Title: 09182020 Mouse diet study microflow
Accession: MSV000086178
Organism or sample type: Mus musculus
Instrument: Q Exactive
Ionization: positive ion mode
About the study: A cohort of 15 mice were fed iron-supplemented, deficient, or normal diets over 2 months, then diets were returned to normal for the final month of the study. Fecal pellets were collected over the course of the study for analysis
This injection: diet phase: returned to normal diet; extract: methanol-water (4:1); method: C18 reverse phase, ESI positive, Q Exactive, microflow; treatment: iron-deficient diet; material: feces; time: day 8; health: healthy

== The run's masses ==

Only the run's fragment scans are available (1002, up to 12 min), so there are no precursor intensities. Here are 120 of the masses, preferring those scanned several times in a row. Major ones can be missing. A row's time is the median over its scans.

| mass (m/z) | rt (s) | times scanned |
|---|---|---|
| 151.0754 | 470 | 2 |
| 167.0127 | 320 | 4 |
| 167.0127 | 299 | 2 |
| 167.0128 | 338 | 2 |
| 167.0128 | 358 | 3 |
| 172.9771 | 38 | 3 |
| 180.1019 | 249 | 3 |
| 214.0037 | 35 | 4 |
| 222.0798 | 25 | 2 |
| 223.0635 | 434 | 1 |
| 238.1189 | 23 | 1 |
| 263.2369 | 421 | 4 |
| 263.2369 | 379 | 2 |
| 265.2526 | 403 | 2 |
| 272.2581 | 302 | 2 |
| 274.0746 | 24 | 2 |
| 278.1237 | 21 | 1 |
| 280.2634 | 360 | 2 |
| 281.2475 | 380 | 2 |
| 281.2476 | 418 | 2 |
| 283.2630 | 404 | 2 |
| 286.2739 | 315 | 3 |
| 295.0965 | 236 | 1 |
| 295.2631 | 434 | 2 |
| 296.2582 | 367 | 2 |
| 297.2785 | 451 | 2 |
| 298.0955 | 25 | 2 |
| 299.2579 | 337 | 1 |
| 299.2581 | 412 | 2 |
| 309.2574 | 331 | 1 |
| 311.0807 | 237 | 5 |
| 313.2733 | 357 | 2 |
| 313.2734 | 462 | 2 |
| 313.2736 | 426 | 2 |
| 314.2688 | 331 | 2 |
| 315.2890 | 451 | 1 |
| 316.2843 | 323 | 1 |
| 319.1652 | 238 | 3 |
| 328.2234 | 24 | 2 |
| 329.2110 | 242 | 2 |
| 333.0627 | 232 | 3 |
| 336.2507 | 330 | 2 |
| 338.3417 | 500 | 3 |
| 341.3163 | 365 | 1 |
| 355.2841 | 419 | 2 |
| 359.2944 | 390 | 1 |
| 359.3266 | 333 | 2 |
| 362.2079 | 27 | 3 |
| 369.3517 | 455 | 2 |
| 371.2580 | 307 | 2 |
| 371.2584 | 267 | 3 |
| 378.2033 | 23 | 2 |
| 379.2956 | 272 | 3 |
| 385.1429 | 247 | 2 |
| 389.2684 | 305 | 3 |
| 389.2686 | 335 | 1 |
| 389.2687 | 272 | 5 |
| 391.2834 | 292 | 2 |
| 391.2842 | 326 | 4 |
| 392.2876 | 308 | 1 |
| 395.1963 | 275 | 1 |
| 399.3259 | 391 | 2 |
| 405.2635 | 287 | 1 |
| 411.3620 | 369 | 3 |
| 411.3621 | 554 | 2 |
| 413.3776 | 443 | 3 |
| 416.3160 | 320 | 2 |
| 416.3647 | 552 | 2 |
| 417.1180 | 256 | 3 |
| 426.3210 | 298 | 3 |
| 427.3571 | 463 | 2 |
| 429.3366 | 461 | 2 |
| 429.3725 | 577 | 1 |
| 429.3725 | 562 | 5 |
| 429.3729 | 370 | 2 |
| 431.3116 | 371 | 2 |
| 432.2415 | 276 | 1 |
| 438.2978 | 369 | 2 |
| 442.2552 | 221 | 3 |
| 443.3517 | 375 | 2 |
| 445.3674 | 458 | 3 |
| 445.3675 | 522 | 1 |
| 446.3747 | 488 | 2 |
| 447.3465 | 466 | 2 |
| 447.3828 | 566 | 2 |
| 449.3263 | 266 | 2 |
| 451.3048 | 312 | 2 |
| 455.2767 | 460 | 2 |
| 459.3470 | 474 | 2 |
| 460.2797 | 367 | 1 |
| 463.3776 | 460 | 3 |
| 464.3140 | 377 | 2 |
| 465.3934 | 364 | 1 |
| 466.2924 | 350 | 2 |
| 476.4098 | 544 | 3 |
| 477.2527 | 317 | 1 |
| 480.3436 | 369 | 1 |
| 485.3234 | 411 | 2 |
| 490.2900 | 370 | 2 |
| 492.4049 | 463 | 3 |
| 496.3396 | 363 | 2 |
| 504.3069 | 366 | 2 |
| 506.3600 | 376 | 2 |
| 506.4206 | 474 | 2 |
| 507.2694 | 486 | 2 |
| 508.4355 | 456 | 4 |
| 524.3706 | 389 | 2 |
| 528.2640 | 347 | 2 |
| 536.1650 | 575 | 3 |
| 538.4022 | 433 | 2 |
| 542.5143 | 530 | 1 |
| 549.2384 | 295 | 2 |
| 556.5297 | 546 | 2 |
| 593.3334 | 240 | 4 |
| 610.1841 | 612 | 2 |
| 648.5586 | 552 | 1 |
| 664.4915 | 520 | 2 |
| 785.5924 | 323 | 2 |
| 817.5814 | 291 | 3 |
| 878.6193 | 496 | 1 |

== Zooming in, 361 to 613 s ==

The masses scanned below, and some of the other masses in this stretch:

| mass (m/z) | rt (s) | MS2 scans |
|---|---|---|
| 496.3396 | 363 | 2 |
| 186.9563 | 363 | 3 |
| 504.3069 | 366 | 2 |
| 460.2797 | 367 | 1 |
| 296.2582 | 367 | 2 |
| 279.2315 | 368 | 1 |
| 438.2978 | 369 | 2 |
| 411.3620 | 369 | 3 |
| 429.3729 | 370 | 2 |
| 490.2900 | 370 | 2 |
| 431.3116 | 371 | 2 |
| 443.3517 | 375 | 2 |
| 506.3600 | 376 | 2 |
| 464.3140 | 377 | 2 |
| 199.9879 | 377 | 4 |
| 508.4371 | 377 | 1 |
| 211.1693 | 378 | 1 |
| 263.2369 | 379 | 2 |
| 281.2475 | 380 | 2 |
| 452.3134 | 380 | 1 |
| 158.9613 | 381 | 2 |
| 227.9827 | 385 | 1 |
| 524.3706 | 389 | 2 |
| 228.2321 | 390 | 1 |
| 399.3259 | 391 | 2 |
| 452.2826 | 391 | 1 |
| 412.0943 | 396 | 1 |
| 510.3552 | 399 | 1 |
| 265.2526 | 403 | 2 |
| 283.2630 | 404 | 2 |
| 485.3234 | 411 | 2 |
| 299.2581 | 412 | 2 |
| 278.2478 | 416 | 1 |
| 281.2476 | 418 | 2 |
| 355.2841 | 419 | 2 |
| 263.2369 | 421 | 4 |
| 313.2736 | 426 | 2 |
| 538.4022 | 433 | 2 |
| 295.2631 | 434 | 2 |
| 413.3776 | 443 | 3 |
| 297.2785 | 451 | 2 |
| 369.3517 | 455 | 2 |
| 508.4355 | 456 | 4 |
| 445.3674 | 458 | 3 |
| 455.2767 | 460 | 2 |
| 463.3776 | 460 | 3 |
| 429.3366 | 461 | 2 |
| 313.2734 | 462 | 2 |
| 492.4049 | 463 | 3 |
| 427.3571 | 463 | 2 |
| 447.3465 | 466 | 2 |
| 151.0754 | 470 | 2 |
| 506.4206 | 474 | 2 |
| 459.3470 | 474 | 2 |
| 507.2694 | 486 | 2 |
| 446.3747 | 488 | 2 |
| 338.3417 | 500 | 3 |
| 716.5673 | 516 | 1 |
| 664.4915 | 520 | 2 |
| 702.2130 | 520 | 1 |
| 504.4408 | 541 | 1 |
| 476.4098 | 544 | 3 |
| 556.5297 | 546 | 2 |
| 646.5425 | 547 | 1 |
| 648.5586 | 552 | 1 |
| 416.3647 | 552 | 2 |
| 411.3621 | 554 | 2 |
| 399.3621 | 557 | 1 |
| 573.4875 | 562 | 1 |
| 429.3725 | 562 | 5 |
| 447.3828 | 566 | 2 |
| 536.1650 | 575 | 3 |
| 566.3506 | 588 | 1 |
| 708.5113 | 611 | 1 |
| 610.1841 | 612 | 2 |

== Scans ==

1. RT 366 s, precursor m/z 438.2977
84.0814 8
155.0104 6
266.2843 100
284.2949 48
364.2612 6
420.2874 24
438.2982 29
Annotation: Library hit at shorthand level: LPE O-16:1 | C21H44NO6P | [M+H]+. The chain is known only by its carbons and double bonds.
Peaks:
- 438.2982 C21H45NO6P+ precursor
- 420.2874 C21H43NO5P+
- 364.2612 C18H39NO4P+
- 284.2949 C18H38NO+
- 266.2843 C18H36N+
- 155.0104 C3H8O5P+
- 84.0814 C5H10N+

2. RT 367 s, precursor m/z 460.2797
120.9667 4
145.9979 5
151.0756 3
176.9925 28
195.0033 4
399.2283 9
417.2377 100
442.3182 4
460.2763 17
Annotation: Comes out with scan 1, and the two masses fit one molecule, C21H44NO6P, as [M+H]+ there and [M+Na]+ here. A weak lead: LPE O-16:1, C21H44NO6P, [M+Na]+. (p = 0.53).
Peaks:
- 460.2763 C21H44NNaO6P+ precursor
- 417.2377 C19H39NaO6P+
- 399.2283 C19H37NaO5P+
- 195.0033 C3H9NaO6P+
- 176.9925 C3H7NaO5P+
- 145.9979 C2H6NNaO3P+

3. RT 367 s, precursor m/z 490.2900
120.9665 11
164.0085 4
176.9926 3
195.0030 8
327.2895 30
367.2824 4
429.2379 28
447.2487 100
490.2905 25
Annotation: A weak lead: LPE 17:0, C22H46NO7P, [M+Na]+. (p = 0.97).
Peaks:
- 490.2905 C22H46NNaO7P+ precursor
- 447.2487 C20H41NaO7P+
- 429.2379 C20H39NaO6P+
- 327.2895 C20H39O3+
- 195.0030 C3H9NaO6P+

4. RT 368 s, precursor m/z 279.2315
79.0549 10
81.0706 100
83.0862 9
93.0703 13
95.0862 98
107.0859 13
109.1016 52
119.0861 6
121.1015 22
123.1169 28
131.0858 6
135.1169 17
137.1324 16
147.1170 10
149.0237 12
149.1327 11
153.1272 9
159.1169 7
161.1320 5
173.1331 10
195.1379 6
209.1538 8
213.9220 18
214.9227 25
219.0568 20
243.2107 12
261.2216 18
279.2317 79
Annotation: Probably FA 18:3, C18H30O2, as [M+H]+. (p = 0.82).
Peaks:
- 279.2317 C18H31O2+ precursor
- 261.2216 C18H29O+
- 243.2107 C18H27+
- 209.1538 C13H21O2+
- 195.1379 C12H19O2+
- 161.1320 C12H17+
- 153.1272 C10H17O+
- 149.1327 C11H17+
- 147.1170 C11H15+
- 137.1324 C10H17+
- 135.1169 C10H15+
- 131.0858 C10H11+
- 123.1169 C9H15+
- 119.0861 C9H11+
- 109.1016 C8H13+
- 107.0859 C8H11+
- 95.0862 C7H11+
- 93.0703 C7H9+
- 83.0862 C6H11+
- 81.0706 C6H9+
- 79.0549 C6H7+

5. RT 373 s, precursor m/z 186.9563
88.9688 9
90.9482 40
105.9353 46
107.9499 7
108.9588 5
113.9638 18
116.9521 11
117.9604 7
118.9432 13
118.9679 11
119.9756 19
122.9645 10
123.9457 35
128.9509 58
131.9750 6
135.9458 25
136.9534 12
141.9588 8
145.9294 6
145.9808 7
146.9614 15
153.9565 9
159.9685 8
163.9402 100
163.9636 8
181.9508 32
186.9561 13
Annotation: Likely inorganic or metal-containing ion. (p = 0.80)

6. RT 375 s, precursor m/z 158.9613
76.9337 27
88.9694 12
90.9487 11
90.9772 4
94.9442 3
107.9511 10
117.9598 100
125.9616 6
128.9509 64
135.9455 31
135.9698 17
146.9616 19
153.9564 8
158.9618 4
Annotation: Likely salt cluster ion. (p = 0.80)

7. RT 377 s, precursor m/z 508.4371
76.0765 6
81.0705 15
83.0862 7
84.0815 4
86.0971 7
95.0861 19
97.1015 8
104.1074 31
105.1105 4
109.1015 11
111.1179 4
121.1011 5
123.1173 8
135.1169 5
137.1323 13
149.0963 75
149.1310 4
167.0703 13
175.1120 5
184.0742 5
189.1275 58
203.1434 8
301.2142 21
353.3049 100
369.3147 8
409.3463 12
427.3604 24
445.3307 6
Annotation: Best ion formula, uncertain: C31H58NO4+. (p = 0.77).
Peaks:
- 409.3463 C29H45O+
- 353.3049 C22H41O3+
- 203.1434 C14H19O+
- 189.1275 C13H17O+
- 175.1120 C12H15O+
- 167.0703 C9H11O3+
- 149.0963 C10H13O+
- 137.1323 C10H17+
- 135.1169 C10H15+
- 123.1173 C9H15+
- 111.1179 C8H15+
- 109.1015 C8H13+
- 97.1015 C7H13+
- 95.0861 C7H11+
- 83.0862 C6H11+
- 81.0705 C6H9+

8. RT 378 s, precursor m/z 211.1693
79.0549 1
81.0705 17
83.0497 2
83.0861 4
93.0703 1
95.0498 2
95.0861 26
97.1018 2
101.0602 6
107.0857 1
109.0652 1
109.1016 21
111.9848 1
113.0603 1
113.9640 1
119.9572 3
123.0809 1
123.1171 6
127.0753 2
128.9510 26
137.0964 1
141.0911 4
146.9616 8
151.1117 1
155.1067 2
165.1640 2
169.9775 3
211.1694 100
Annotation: Best ion formula, uncertain: C13H23O2+. The call may need more than this one scan. (p = 0.66).
Peaks:
- 211.1694 C13H23O2+ precursor
- 165.1640 C12H21+
- 155.1067 C9H15O2+
- 141.0911 C8H13O2+
- 127.0753 C7H11O2+
- 123.1171 C9H15+
- 113.0603 C6H9O2+
- 109.1016 C8H13+
- 109.0652 C7H9O+
- 107.0857 C8H11+
- 101.0602 C5H9O2+
- 97.1018 C7H13+
- 95.0861 C7H11+
- 95.0498 C6H7O+
- 93.0703 C7H9+
- 83.0861 C6H11+
- 83.0497 C5H7O+
- 81.0705 C6H9+
- 79.0549 C6H7+

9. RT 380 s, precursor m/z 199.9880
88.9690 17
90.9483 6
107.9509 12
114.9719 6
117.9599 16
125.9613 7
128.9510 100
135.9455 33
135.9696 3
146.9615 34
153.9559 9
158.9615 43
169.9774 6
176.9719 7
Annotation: Likely inorganic or metal-containing ion. (p = 0.80)

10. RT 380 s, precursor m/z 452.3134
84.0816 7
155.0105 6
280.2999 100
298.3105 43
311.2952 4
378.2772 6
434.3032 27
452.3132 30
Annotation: A weak lead: LPE O-17:1, C22H46NO6P, [M+H]+. (p = 0.64).
Peaks:
- 452.3132 C22H47NO6P+ precursor
- 434.3032 C22H45NO5P+
- 378.2772 C19H41NO4P+
- 298.3105 C19H40NO+
- 280.2999 C19H38N+
- 155.0105 C3H8O5P+
- 84.0816 C5H10N+

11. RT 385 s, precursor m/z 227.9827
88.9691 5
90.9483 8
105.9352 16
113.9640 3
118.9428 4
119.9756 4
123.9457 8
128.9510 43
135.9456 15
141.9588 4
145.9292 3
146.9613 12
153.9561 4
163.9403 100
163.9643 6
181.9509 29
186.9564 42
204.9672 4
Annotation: Likely inorganic or metal-containing ion. (p = 0.80)

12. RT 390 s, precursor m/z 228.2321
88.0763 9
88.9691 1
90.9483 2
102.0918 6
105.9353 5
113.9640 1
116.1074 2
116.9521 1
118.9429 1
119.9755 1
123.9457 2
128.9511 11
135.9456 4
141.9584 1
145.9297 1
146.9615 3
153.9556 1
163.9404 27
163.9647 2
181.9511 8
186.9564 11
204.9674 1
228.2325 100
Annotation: Best ion formula, uncertain: C14H30NO+.

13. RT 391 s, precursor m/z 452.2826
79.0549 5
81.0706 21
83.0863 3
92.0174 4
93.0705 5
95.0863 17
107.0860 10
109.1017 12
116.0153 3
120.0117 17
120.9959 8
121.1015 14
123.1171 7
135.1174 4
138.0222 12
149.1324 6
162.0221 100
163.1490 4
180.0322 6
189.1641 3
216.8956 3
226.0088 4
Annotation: Tentatively CC(=O)NC(CS(=O)CC=C(C)CCC=C(C)CCC=C(C)CCC=C(C)C)C(=O)O (C25H41NO4S, [M+H]+). (p = 0.52).
Peaks:
- 180.0322 C5H10NO4S+
- 162.0221 C5H8NO3S+
- 149.1324 C11H17+
- 138.0222 C3H8NO3S+
- 135.1174 C10H15+
- 123.1171 C9H15+
- 120.9959 C3H5O3S+
- 120.0117 C3H6NO2S+
- 109.1017 C8H13+
- 107.0860 C8H11+
- 95.0863 C7H11+
- 93.0705 C7H9+
- 81.0706 C6H9+
- 79.0549 C6H7+
Chance of each structure for C25H41NO4S [M+H]+:
- CC(=O)NC(CS(=O)CC=C(C)CCC=C(C)CCC=C(C)CCC=C(C)C)C(=O)O: 0.52
- not listed: 0.48

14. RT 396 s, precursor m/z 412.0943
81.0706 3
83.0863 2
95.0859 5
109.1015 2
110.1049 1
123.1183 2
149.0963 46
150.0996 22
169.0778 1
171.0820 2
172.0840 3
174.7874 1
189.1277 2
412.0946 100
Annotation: Small ions: 149.0963 C10H13O+, 95.0859 C7H11+, 81.0706 C6H9+.

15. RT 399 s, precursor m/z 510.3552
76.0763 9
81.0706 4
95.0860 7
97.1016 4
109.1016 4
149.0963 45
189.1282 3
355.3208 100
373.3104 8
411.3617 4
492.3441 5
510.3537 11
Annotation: Best ion formula, uncertain: C25H53NO7P+. (p = 0.51).
Peaks:
- 510.3537 C25H53NO7P+ precursor
- 355.3208 C22H43O3+
- 149.0963 C10H13O+
- 109.1016 C8H13+
- 95.0860 C7H11+
- 81.0706 C6H9+
- 76.0763 C3H10NO+

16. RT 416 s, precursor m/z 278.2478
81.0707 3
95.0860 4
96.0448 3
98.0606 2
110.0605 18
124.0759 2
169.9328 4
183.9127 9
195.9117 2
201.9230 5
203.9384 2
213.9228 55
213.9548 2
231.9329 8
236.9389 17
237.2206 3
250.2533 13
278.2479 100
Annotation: Best ion formula, uncertain: C18H32NO+. The call may need more than this one scan.

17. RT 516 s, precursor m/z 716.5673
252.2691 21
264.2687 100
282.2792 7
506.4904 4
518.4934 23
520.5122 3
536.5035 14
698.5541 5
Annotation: Probably HexCer 34:1;O3, C40H77NO9, as [M+H]+. (p = 0.71).
Peaks:
- 536.5035 C34H66NO3+
- 518.4934 C34H64NO2+
- 282.2792 C18H36NO+
- 264.2687 C18H34N+
- 252.2691 C17H34N+

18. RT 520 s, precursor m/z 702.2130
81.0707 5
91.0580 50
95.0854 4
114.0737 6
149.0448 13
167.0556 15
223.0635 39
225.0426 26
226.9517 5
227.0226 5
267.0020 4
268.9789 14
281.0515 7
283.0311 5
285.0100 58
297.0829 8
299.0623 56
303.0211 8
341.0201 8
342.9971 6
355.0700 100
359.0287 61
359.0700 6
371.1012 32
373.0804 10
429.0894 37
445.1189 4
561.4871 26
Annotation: Likely siloxane background ion. (p = 0.95)

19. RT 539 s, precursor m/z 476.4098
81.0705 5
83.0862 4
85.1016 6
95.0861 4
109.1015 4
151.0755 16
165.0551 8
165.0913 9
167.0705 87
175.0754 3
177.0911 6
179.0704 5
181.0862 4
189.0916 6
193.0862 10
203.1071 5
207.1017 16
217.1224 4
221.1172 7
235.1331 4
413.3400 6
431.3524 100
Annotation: Best ion formula, uncertain: C30H54NO3+. The call may need more than this one scan. (p = 0.57).
Peaks:
- 431.3524 C28H47O3+
- 221.1172 C13H17O3+
- 217.1224 C14H17O2+
- 207.1017 C12H15O3+
- 203.1071 C13H15O2+
- 193.0862 C11H13O3+
- 189.0916 C12H13O2+
- 181.0862 C10H13O3+
- 179.0704 C10H11O3+
- 177.0911 C11H13O2+
- 167.0705 C9H11O3+
- 165.0913 C10H13O2+
- 165.0551 C9H9O3+
- 151.0755 C9H11O2+
- 95.0861 C7H11+
- 85.1016 C6H13+
- 83.0862 C6H11+
- 81.0705 C6H9+

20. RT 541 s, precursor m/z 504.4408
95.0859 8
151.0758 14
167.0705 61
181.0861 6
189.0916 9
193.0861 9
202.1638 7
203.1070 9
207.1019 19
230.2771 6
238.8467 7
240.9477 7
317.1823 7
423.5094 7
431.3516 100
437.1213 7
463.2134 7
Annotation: Best ion formula, uncertain: C32H58NO3+. (p = 0.61).
Peaks:
- 431.3516 C28H47O3+
- 207.1019 C12H15O3+
- 203.1070 C13H15O2+
- 193.0861 C11H13O3+
- 189.0916 C12H13O2+
- 181.0861 C10H13O3+
- 167.0705 C9H11O3+
- 151.0758 C9H11O2+
- 95.0859 C7H11+

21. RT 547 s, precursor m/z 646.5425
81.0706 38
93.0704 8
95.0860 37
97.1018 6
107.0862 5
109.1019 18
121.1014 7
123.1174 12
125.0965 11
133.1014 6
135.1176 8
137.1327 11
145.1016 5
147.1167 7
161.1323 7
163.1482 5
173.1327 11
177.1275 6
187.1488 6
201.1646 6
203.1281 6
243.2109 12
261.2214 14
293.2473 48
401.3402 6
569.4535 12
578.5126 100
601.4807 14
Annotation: Small ions: 173.1327 C13H17+, 163.1482 C12H19+, 161.1323 C12H17+, 147.1167 C11H15+, 145.1016 C11H13+, 137.1327 C10H17+, 135.1176 C10H15+, 133.1014 C10H13+, 125.0965 C8H13O+, 123.1174 C9H15+, 109.1019 C8H13+, 107.0862 C8H11+, 97.1018 C7H13+, 95.0860 C7H11+, 93.0704 C7H9+, 81.0706 C6H9+.

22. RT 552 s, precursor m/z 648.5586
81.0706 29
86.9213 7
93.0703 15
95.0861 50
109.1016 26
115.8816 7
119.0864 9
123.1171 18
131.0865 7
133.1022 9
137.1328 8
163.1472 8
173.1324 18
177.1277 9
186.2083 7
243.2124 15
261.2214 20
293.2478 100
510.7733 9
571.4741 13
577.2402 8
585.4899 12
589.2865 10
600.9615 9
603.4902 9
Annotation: Best ion formula, uncertain: C40H74NO5+.
Peaks:
- 585.4899 C38H65O4+
- 571.4741 C37H63O4+
- 293.2478 C19H33O2+
- 261.2214 C18H29O+
- 177.1277 C12H17O+
- 173.1324 C13H17+
- 137.1328 C10H17+
- 133.1022 C10H13+
- 131.0865 C10H11+
- 123.1171 C9H15+
- 119.0864 C9H11+
- 109.1016 C8H13+
- 95.0861 C7H11+
- 93.0703 C7H9+
- 81.0706 C6H9+

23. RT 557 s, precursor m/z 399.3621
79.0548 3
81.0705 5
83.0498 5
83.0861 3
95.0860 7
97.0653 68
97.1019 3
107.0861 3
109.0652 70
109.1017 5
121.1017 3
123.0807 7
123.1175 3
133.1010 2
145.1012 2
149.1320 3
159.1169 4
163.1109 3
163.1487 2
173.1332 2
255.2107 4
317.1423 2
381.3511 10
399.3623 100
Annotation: Tentatively campest-4-en-3-one, CC(C)C(C)CCC(C)C1CCC2C3CCC4=CC(=O)CCC4(C)C3CCC12C (C28H46O, [M+H]+). (p = 0.69). Likely class: Steroids and steroid derivatives.
Peaks:
- 399.3623 C28H47O+ precursor
- 381.3511 C28H45+
- 255.2107 C19H27+
- 159.1169 C12H15+
- 123.0807 C8H11O+
- 109.1017 C8H13+
- 109.0652 C7H9O+
- 107.0861 C8H11+
- 97.1019 C7H13+
- 97.0653 C6H9O+
- 95.0860 C7H11+
- 83.0498 C5H7O+
- 81.0705 C6H9+
Chance of each structure for C28H46O [M+H]+:
- campest-4-en-3-one, CC(C)C(C)CCC(C)C1CCC2C3CCC4=CC(=O)CCC4(C)C3CCC12C: 0.69
- CCC(C)CCCC(C)C1CCC2C3CCC4=CC(=O)CCC4(C)C3CCC12C: 0.03
- not listed: 0.28

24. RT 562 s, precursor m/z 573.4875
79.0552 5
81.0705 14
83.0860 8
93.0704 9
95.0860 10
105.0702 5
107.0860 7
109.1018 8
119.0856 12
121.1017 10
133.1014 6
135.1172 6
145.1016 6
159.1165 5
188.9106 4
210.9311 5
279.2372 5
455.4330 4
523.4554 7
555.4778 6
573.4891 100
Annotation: Ion formula C37H65O4+; adduct and structure open. A better scan would help confirm this. (p = 0.97).
Peaks:
- 573.4891 C37H65O4+ precursor
- 555.4778 C37H63O3+
- 159.1165 C12H15+
- 145.1016 C11H13+
- 135.1172 C10H15+
- 133.1014 C10H13+
- 119.0856 C9H11+
- 109.1018 C8H13+
- 107.0860 C8H11+
- 105.0702 C8H9+
- 95.0860 C7H11+
- 93.0704 C7H9+
- 83.0860 C6H11+
- 81.0705 C6H9+
- 79.0552 C6H7+

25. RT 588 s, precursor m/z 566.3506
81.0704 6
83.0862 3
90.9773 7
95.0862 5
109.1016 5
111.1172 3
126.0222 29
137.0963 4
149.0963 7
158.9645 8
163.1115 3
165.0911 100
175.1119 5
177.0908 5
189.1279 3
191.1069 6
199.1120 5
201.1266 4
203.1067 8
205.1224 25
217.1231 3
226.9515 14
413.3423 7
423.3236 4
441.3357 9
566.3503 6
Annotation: Best ion formula, uncertain: C31H52NO6S+. (p = 0.80).
Peaks:
- 566.3503 C31H52NO6S+ precursor
- 441.3357 C29H45O3+
- 413.3423 C28H45O2+
- 205.1224 C13H17O2+
- 203.1067 C13H15O2+
- 199.1120 C14H15O+
- 191.1069 C12H15O2+
- 177.0908 C11H13O2+
- 175.1119 C12H15O+
- 165.0911 C10H13O2+
- 149.0963 C10H13O+
- 126.0222 C2H8NO3S+
- 109.1016 C8H13+
- 95.0862 C7H11+
- 81.0704 C6H9+

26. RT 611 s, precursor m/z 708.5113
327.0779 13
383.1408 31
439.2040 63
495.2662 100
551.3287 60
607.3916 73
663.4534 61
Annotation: Losses from the precursor: C2H7N to 663.4534. Tentative formulas, best first: C44H71NO4P+, score 0.23.

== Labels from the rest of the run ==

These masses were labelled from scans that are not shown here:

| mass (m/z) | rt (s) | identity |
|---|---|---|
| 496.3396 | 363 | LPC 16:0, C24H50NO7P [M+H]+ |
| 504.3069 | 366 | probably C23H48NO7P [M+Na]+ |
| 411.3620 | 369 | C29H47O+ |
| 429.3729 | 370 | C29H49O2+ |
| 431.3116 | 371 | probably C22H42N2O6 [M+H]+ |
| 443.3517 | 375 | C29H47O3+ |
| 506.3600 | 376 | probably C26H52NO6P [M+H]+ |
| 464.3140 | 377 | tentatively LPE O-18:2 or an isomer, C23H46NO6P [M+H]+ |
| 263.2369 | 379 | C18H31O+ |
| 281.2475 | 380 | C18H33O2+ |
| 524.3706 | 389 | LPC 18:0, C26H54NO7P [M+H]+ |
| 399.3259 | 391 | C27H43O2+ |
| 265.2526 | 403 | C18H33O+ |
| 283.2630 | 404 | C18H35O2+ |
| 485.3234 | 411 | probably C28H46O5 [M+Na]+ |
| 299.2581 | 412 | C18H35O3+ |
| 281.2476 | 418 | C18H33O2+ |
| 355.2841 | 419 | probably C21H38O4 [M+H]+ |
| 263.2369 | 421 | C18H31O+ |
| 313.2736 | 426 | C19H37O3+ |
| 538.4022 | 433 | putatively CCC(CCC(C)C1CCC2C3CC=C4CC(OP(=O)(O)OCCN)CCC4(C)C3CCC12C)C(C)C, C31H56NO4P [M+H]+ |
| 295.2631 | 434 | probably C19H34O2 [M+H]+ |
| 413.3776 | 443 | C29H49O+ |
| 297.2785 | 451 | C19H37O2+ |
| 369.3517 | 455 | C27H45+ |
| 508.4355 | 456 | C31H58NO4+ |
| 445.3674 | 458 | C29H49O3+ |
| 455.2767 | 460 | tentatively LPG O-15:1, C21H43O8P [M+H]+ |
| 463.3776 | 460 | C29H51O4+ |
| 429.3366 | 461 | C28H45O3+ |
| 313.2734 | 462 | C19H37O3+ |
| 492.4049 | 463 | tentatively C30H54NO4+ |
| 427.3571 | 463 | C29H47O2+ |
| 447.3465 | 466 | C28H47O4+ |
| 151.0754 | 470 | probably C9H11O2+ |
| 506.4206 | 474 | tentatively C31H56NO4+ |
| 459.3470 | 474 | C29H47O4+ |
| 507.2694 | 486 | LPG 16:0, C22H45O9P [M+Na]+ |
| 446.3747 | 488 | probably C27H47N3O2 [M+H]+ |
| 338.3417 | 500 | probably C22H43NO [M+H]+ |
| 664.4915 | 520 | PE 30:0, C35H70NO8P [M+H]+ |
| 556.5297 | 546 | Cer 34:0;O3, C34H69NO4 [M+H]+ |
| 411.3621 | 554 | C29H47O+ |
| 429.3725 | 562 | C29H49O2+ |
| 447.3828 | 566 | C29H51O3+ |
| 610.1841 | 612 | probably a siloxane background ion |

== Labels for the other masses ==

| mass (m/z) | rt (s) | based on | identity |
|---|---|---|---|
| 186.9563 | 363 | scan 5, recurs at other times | probably an inorganic or metal-containing ion (perhaps background, or a peak's tail) |
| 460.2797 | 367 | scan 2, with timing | probably [M+Na]+ of the molecule that gives 438.2978 (putatively LPE O-16:1) |
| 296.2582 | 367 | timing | probably [M+NH4]+ of the molecule that gives 279.2315 (likely FA 18:3) |
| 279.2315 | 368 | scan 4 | likely FA 18:3, C18H30O2 [M+H]+ |
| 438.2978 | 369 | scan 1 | putatively LPE O-16:1, C21H44NO6P [M+H]+ |
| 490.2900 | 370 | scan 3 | tentatively LPE 17:0, C22H46NO7P [M+Na]+ |
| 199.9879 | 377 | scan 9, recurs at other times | probably an inorganic or metal-containing ion (perhaps background, or a peak's tail) |
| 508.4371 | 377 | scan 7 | tentatively C31H58NO4+ |
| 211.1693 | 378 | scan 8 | tentatively C13H23O2+ |
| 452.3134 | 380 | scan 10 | tentatively LPE O-17:1, C22H46NO6P [M+H]+ |
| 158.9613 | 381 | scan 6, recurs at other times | probably a salt cluster ion (perhaps background, or a peak's tail) |
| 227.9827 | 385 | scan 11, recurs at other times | probably an inorganic or metal-containing ion (perhaps background, or a peak's tail) |
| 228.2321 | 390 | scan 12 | tentatively C14H30NO+ |
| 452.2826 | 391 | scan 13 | tentatively CC(=O)NC(CS(=O)CC=C(C)CCC=C(C)CCC=C(C)CCC=C(C)C)C(=O)O, C25H41NO4S [M+H]+ |
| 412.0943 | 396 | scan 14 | unknown |
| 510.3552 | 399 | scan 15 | tentatively C25H53NO7P+ |
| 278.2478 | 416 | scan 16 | tentatively C18H32NO+ |
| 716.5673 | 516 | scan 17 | likely HexCer 34:1;O3, C40H77NO9 [M+H]+ |
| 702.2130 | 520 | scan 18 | probably a siloxane background ion |
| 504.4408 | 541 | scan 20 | tentatively C32H58NO3+ |
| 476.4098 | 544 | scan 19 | tentatively C30H54NO3+ |
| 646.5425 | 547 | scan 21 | unknown |
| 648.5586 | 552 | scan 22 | tentatively C40H74NO5+ |
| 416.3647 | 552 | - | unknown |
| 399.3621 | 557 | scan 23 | tentatively campest-4-en-3-one, C28H46O [M+H]+ |
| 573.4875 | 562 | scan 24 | probably C37H65O4+ |
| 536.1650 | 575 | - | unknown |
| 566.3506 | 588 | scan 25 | tentatively C31H52NO6S+ |
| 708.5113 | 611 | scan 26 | unknown |

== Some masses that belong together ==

- At 368 s, 2 masses probably come from one molecule, likely FA 18:3 (C18H30O2): 279.2315 [M+H]+ and 296.2582 [M+NH4]+.
- At 369 s, 2 masses probably come from one molecule, putatively LPE O-16:1 (C21H44NO6P): 438.2978 [M+H]+ and 460.2797 [M+Na]+.